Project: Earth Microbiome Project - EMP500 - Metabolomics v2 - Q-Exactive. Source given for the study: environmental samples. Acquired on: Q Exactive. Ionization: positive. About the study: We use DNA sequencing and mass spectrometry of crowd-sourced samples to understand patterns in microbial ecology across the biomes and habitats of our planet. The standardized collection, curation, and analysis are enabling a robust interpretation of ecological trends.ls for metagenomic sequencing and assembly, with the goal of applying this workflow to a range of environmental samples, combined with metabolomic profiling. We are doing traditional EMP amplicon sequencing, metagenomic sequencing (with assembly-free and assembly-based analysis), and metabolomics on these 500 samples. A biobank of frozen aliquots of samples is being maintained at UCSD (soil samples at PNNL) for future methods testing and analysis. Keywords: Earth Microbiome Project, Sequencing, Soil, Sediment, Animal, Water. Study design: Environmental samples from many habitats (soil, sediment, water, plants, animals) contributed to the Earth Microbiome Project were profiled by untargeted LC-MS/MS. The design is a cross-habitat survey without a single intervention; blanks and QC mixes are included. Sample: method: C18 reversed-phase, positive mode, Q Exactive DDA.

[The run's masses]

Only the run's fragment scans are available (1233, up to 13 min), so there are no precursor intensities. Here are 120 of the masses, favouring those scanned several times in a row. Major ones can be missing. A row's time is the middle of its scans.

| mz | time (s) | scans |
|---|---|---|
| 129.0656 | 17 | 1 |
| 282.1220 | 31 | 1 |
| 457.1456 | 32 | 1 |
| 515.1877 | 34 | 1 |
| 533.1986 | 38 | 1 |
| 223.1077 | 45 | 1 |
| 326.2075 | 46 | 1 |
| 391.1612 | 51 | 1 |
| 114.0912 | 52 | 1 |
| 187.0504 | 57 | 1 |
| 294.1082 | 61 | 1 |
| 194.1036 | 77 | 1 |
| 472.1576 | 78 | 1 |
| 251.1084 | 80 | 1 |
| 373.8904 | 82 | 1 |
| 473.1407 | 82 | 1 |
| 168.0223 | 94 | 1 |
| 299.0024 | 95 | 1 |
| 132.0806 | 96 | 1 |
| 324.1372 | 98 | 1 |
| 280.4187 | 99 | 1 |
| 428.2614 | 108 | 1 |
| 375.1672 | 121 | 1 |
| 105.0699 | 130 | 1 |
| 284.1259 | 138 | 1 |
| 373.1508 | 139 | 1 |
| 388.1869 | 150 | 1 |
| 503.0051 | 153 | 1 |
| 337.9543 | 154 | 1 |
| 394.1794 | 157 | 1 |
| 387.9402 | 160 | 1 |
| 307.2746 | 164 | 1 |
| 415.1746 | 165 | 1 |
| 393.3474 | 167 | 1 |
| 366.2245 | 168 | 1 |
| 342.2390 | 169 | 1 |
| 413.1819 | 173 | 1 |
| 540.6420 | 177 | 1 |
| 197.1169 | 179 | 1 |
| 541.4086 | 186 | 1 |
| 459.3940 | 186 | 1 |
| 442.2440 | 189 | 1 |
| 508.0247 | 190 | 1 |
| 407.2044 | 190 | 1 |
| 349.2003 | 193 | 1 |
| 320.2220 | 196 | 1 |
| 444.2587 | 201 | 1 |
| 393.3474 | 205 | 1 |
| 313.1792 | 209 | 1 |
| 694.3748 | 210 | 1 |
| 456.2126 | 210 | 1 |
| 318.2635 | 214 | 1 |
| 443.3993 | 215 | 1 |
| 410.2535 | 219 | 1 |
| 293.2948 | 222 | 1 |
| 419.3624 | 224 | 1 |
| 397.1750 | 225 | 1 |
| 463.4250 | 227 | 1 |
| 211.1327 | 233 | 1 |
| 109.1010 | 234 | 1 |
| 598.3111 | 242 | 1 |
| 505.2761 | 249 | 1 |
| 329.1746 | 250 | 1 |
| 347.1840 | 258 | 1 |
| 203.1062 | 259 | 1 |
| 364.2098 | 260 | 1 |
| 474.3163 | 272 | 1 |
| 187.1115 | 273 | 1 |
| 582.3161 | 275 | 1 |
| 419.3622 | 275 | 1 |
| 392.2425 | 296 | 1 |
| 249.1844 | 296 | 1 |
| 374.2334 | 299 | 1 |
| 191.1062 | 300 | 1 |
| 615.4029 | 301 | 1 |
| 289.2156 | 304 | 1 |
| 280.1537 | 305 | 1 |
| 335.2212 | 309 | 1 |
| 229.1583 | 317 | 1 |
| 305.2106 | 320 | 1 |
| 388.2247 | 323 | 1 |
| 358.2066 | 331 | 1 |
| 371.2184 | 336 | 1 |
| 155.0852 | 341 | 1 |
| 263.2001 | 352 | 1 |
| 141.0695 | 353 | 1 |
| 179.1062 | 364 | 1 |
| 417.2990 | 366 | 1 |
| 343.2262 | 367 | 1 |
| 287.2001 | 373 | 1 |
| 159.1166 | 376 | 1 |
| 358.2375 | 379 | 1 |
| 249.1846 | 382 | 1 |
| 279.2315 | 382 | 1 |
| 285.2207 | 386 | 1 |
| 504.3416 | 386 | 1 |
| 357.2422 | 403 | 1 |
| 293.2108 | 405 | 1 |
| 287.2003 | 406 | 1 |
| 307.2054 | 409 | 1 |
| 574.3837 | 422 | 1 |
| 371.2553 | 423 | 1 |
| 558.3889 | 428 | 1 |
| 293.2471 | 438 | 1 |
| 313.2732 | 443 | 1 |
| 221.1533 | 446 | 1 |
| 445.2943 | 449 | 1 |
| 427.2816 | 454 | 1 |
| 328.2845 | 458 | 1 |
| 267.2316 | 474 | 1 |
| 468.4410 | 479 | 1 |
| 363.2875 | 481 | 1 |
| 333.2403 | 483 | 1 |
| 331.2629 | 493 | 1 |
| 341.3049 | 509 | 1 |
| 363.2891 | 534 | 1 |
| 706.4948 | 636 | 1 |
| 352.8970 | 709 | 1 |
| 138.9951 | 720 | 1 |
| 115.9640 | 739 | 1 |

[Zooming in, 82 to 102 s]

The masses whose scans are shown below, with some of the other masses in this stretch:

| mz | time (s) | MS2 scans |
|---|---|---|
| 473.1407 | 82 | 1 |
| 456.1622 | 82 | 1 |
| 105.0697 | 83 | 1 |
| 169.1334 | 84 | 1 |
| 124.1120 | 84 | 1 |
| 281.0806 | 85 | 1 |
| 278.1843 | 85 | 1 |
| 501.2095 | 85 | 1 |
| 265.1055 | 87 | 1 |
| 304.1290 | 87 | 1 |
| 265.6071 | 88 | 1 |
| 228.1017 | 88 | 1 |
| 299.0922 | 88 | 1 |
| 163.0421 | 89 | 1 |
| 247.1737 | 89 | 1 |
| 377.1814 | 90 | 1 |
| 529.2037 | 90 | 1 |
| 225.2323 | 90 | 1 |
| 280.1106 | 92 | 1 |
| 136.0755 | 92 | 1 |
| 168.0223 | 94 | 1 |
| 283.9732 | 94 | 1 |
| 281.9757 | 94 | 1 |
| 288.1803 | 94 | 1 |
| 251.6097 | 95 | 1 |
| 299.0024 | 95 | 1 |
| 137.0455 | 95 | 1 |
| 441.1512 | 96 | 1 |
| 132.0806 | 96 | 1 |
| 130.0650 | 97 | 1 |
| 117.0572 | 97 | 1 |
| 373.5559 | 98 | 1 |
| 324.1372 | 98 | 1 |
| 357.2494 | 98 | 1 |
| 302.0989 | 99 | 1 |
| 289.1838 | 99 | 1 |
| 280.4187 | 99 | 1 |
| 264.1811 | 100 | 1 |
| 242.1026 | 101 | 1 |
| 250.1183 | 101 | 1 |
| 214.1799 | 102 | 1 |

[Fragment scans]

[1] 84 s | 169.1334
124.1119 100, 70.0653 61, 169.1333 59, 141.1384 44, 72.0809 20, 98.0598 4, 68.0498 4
The ion is C9H17N2O+.
Peaks: m/z 68.0498 C4H6N+ loss of C5H11NO | m/z 70.0653 C4H8N+ loss of C5H9NO | m/z 72.0809 C4H10N+ loss of C5H7NO | m/z 98.0598 C5H8NO+ loss of C4H9N | m/z 124.1119 C8H14N+ loss of CH3NO | m/z 141.1384 C8H17N2+ loss of CO | m/z 169.1333 C9H17N2O+ (precursor)

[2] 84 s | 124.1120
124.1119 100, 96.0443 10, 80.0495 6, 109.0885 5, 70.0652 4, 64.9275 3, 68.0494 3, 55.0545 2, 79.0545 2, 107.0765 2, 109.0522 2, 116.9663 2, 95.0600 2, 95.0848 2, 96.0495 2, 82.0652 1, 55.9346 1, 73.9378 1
Ion formula probably C8H14N+.

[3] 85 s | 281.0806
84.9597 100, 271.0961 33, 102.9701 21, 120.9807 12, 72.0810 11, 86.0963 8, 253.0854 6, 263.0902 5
Probably not a sample metabolite as such: calcium adduct ion, CaC11H17N2O4+.

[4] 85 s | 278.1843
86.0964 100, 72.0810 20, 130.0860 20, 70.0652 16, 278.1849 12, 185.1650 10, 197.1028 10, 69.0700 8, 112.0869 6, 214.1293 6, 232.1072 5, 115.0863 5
By mass alone: 130.0860 C6H12NO2+, 115.0863 C5H11N2O+, 112.0869 C5H10N3+, 86.0964 C5H12N+, 72.0810 C4H10N+, 70.0652 C4H8N+, 69.0700 C5H9+. Often a marker: 86.0964 (leucine or isoleucine immonium), 70.0652 (proline immonium); isomers are possible.

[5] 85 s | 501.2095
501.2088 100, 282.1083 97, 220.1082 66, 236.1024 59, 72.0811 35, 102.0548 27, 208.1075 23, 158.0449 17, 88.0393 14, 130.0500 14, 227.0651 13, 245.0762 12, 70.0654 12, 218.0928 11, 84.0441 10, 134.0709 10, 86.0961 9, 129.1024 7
By mass alone: 158.0449 C6H8NO4+, 134.0709 C7H8N3+, 130.0500 C5H8NO3+, 129.1024 C6H13N2O+, 102.0548 C4H8NO2+, 88.0393 C3H6NO2+, 86.0961 C5H12N+, 84.0441 C4H6NO+, 72.0811 C4H10N+, 70.0654 C4H8N+.

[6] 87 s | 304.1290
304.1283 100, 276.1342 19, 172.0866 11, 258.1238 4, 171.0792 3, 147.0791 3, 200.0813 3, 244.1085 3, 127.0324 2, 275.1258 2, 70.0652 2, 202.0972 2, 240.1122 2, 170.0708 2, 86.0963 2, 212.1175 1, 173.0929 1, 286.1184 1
The ion is C15H18N3O4+.
Peaks: m/z 70.0652 C4H8N+ | m/z 86.0963 C5H12N+ | m/z 147.0791 C8H9N3+• | m/z 170.0708 C10H8N3+ loss of C5H10O4 | m/z 171.0792 C10H9N3+• | m/z 172.0866 C10H10N3+ loss of C5H8O4 | m/z 200.0813 C11H10N3O+ loss of C4H8O3 | m/z 202.0972 C11H12N3O+ loss of C4H6O3 | m/z 212.1175 C13H14N3+ loss of C2H4O4 | m/z 240.1122 C14H14N3O+ loss of CH2O2 + H2O | m/z 244.1085 C13H14N3O2+ loss of C2H4O2 | m/z 258.1238 C14H16N3O2+ loss of CH2O2 | m/z 275.1258 C14H17N3O3+• | m/z 276.1342 C14H18N3O3+ loss of CO | m/z 286.1184 C15H16N3O3+ loss of H2O | m/z 304.1283 C15H18N3O4+ (precursor)

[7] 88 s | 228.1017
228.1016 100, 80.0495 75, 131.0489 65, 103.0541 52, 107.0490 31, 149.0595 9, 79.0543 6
The ion is C14H14NO2+.
Peaks: m/z 79.0543 C6H7+ loss of C8H7NO2 | m/z 80.0495 C5H6N+ loss of C9H8O2 | m/z 103.0541 C8H7+ loss of C6H7NO2 | m/z 107.0490 C7H7O+ loss of C7H7NO | m/z 131.0489 C9H7O+ loss of C5H7NO | m/z 149.0595 C9H9O2+ loss of C5H5N | m/z 228.1016 C14H14NO2+ (precursor)

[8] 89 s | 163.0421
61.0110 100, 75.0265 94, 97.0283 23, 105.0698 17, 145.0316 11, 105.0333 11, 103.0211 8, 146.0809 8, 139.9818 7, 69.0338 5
The ion is C6H11O3S+.
Peaks: m/z 61.0110 C2H5S+ loss of C4H6O3 | m/z 69.0338 C4H5O+ loss of C2H6O2S | m/z 75.0265 C3H7S+ loss of C3H4O3 | m/z 97.0283 C5H5O2+ | m/z 103.0211 C4H7OS+ loss of C2H4O2 | m/z 145.0316 C6H9O2S+ loss of H2O

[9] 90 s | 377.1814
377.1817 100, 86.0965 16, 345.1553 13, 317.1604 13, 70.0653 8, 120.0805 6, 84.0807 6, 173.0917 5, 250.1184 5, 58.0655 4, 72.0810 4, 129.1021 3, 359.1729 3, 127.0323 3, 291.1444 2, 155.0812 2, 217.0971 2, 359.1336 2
Ion formula probably C18H25N4O5+.
Peaks: m/z 58.0655 C3H8N+ | m/z 70.0653 C4H8N+ | m/z 72.0810 C4H10N+ | m/z 84.0807 C5H10N+ | m/z 86.0965 C5H12N+ | m/z 120.0805 C8H10N+ | m/z 129.1021 C6H13N2O+ | m/z 155.0812 C7H11N2O2+ | m/z 173.0917 C7H13N2O3+ | m/z 217.0971 C12H13N2O2+ loss of C6H12N2O3 | m/z 250.1184 C12H16N3O3+ loss of C6H9NO2 | m/z 291.1444 C14H19N4O3+ loss of C4H6O2 | m/z 317.1604 C16H21N4O3+ loss of C2H4O2 | m/z 345.1553 C17H21N4O4+ loss of CH4O | m/z 377.1817 C18H25N4O5+ (precursor)

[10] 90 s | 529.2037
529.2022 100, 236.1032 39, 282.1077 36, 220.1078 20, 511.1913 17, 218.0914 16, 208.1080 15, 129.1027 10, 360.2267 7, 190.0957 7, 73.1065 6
Unknown.

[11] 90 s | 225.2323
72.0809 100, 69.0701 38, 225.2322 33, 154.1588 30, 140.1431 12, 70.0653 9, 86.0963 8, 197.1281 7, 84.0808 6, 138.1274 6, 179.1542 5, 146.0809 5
C14H29N2+; most likely C14H28N2 as [M+H]+. No structure assigned. Class: Organonitrogen compounds.
Peaks: m/z 69.0701 C5H9+ loss of C9H20N2 | m/z 70.0653 C4H8N+ loss of C10H21N | m/z 72.0809 C4H10N+ loss of C10H19N | m/z 84.0808 C5H10N+ loss of C9H19N | m/z 86.0963 C5H12N+ loss of C9H17N | m/z 138.1274 C9H16N+ loss of C5H13N | m/z 140.1431 C9H18N+ loss of C5H11N | m/z 154.1588 C10H20N+ loss of C4H9N | m/z 225.2322 C14H29N2+ (precursor)

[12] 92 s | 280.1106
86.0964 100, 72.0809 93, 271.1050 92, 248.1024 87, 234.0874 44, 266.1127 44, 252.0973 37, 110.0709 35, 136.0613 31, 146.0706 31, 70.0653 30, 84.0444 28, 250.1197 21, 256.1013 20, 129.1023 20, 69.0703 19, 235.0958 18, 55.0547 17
By mass alone: 146.0706 C8H8N3+, 136.0613 C5H6N5+, 129.1023 C6H13N2O+, 110.0709 C5H8N3+, 86.0964 C5H12N+, 84.0444 C4H6NO+, 72.0809 C4H10N+, 70.0653 C4H8N+, 69.0703 C5H9+. Often a marker: 136.0613 (protonated adenine), 110.0709 (histidine immonium), 86.0964 (leucine or isoleucine immonium); isomers are possible.

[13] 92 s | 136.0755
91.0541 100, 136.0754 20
The ion is C8H10NO+. A better scan would help confirm this.
Peaks: m/z 91.0541 C7H7+ loss of CH3NO | m/z 136.0754 C8H10NO+ (precursor)

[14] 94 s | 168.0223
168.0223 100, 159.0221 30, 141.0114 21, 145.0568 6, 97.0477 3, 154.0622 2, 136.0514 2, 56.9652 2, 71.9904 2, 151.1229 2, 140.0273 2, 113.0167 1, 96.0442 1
Neutral losses: HCN to 141.0114.

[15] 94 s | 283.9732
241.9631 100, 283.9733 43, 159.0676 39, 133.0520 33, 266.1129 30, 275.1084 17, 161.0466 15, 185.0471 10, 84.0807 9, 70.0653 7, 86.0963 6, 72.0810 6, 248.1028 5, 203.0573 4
Neutral losses: C2H2O to 241.9631. By mass alone: 72.0810 C4H10N+, 70.0653 C4H8N+. Ranked ion formulas (unconfirmed): C11H11BrNOS+ 0.33.

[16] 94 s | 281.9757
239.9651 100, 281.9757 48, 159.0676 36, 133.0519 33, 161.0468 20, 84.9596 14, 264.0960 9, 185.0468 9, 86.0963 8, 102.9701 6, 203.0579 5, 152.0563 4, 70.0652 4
Ion formula probably C11H9BrNO3+.
Peaks: m/z 133.0519 C8H7NO+• | m/z 159.0676 C10H9NO+• | m/z 161.0468 C9H7NO2+• | m/z 239.9651 C9H7BrNO2+ loss of C2H2O | m/z 281.9757 C11H9BrNO3+ (precursor)

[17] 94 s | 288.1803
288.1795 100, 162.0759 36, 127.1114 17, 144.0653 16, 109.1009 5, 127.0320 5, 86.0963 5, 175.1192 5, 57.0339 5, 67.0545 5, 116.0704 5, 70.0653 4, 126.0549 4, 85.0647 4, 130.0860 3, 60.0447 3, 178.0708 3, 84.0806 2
Tentatively Asp-C10:0, CCCCCCCCCC(=O)NC(CC(=O)O)C(=O)O or a related isomer (C14H25NO5, [M+H]+).
Peaks: m/z 57.0339 C3H5O+ | m/z 60.0447 C2H6NO+ | m/z 67.0545 C5H7+ | m/z 70.0653 C4H8N+ | m/z 84.0806 C5H10N+ | m/z 85.0647 C5H9O+ | m/z 86.0963 C5H12N+ | m/z 109.1009 C8H13+ loss of C6H13NO5 | m/z 116.0704 C5H10NO2+ loss of C9H16O3 | m/z 126.0549 C6H8NO2+ loss of C8H18O3 | m/z 127.1114 C8H15O+ loss of C6H11NO4 | m/z 130.0860 C6H12NO2+ loss of C8H14O3 | m/z 144.0653 C6H10NO3+ loss of C8H16O2 | m/z 162.0759 C6H12NO4+ loss of C8H14O | m/z 178.0708 C6H12NO5+ loss of C8H14 | m/z 288.1795 C14H26NO5+ (precursor)

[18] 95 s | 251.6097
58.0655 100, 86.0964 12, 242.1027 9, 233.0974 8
Unknown.

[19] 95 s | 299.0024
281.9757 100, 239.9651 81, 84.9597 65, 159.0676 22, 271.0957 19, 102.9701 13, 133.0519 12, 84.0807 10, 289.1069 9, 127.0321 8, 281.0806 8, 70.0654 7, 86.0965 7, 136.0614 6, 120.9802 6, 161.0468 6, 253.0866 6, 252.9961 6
Ion formula probably C11H12BrN2O3+.
Peaks: m/z 70.0654 C4H8N+ | m/z 84.0807 C5H10N+ | m/z 133.0519 C8H7NO+• | m/z 159.0676 C10H9NO+• | m/z 239.9651 C9H7BrNO2+ loss of C2H5NO | m/z 252.9961 C10H10BrN2O+ loss of CH2O2 | m/z 281.9757 C11H9BrNO3+ loss of NH3

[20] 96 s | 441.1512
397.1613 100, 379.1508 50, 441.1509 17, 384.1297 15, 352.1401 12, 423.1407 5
Neutral losses: CO2 to 397.1613.

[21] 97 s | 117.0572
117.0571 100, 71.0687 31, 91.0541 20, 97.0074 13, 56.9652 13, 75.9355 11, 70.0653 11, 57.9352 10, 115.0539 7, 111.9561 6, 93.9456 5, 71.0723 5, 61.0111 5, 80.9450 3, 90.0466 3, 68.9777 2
Unknown.

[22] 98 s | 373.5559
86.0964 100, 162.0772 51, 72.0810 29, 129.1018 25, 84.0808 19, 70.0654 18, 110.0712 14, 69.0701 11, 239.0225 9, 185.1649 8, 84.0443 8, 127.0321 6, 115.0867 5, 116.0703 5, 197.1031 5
By mass alone: 162.0772 C7H8N5+, 129.1018 C6H13N2O+, 110.0712 C5H8N3+, 86.0964 C5H12N+, 84.0808 C5H10N+, 84.0443 C4H6NO+, 72.0810 C4H10N+, 70.0654 C4H8N+, 69.0701 C5H9+. Often a marker: 86.0964 (leucine or isoleucine immonium), 84.0808 (lysine or pipecolate immonium), 70.0654 (proline immonium); isomers are possible.

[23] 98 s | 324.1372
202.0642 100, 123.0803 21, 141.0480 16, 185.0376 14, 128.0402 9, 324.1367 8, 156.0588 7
Ranked ion formulas (unconfirmed): C15H22N3O3S+ 0.79. Top candidate: [M+H]+ of C15H21N3O3S. If C15H22N3O3S+: assigned product ions: 202.0642 C7H12N3O2S+, 185.0376 C7H9N2O2S+, 156.0588 C6H10N3S+, 141.0480 C6H9N2S+, 123.0803 C8H11O+.

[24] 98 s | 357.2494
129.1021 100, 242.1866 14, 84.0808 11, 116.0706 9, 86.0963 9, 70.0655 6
Tentatively Lys-Leu-Pro, CC(C)CC(NC(=O)C(N)CCCCN)C(=O)N1CCCC1C(=O)O or a related isomer (C17H32N4O4, [M+H]+).
Possible structures for C17H32N4O4 [M+H]+ (probability): 14% Lys-Leu-Pro, CC(C)CC(NC(=O)C(N)CCCCN)C(=O)N1CCCC1C(=O)O | 14% Lys-Ile-Pro, CCC(C)C(NC(=O)C(N)CCCCN)C(=O)N1CCCC1C(=O)O | 72% not listed
Peaks: m/z 70.0655 C4H8N+ | m/z 84.0808 C5H10N+ | m/z 86.0963 C5H12N+ | m/z 116.0706 C5H10NO2+ | m/z 129.1021 C6H13N2O+ | m/z 242.1866 C12H24N3O2+ loss of C5H9NO2

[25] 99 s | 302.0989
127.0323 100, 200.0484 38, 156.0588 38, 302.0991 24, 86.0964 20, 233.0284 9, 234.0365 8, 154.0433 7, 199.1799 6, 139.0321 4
By mass alone: 86.0964 C5H12N+. Often a marker: 86.0964 (leucine or isoleucine immonium); isomers are possible. Ranked ion formulas (unconfirmed): C12H20N3O2S2+ 0.44.

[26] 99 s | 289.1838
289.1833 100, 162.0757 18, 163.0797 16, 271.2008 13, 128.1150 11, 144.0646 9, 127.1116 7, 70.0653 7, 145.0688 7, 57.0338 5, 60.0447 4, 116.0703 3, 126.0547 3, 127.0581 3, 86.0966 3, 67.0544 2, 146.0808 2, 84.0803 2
Tentatively Asp-C10:0, CCCCCCCCCC(=O)NC(CC(=O)O)C(=O)O or a related isomer (C14H25NO5, [M+H]+). What was isolated is the M+1 isotope of that ion.

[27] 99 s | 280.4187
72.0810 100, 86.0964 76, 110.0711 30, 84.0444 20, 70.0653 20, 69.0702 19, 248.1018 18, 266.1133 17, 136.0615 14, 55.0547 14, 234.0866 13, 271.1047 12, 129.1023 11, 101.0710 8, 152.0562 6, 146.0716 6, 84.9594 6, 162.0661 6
By mass alone: 72.0810 C4H10N+, 70.0653 C4H8N+, 69.0702 C5H9+, 55.0547 C4H7+. Often a marker: 70.0653 (proline immonium); isomers are possible.

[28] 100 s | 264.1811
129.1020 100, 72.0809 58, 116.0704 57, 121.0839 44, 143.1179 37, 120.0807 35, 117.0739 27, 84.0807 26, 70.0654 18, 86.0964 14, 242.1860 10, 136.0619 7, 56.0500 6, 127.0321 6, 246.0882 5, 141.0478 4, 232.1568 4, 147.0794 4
By mass alone: 143.1179 C7H15N2O+, 136.0619 C5H6N5+, 129.1020 C6H13N2O+, 116.0704 C5H10NO2+, 86.0964 C5H12N+, 84.0807 C5H10N+, 72.0809 C4H10N+, 70.0654 C4H8N+. Often a marker: 84.0807 (lysine or pipecolate immonium), 70.0654 (proline immonium); isomers are possible.

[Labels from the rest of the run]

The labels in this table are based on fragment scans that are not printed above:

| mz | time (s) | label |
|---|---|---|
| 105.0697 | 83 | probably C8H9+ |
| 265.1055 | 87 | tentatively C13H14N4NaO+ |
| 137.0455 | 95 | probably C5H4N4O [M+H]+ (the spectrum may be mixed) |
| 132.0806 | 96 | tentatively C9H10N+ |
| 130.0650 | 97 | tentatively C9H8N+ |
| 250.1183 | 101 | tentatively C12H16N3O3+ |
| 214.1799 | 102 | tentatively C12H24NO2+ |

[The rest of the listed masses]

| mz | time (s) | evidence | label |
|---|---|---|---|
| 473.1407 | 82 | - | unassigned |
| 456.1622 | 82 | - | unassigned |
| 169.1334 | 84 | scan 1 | C9H17N2O+ |
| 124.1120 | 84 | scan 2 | tentatively C8H14N+ |
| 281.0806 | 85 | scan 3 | probably a calcium adduct ion |
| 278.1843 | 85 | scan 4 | unassigned |
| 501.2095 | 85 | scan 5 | unassigned |
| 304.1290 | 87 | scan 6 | C15H18N3O4+ |
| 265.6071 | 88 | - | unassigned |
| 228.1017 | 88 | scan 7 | C14H14NO2+ |
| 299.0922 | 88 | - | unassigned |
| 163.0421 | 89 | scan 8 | C6H11O3S+ |
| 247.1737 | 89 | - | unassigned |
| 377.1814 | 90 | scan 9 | tentatively C18H25N4O5+ |
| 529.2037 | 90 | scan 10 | unassigned |
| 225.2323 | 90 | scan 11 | probably C14H28N2 [M+H]+ |
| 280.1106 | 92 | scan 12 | unassigned |
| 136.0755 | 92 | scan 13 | probably C8H10NO+ |
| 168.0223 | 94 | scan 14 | unassigned |
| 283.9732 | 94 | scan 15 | unassigned |
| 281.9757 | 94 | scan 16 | tentatively C11H9BrNO3+ |
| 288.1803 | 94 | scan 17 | tentatively Asp-C10:0 or an isomer, C14H25NO5 [M+H]+ |
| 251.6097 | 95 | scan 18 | unassigned |
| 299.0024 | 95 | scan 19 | tentatively C11H12BrN2O3+ |
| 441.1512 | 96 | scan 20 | unassigned |
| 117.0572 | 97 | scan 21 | unassigned |
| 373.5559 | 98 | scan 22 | unassigned |
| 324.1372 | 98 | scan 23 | unassigned |
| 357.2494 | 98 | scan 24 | tentatively Lys-Leu-Pro or an isomer, C17H32N4O4 [M+H]+ |
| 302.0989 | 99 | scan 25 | unassigned |
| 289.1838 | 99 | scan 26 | perhaps an isotope peak of C14H26NO5+ |
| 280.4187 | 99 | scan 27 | unassigned |
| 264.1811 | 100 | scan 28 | unassigned |
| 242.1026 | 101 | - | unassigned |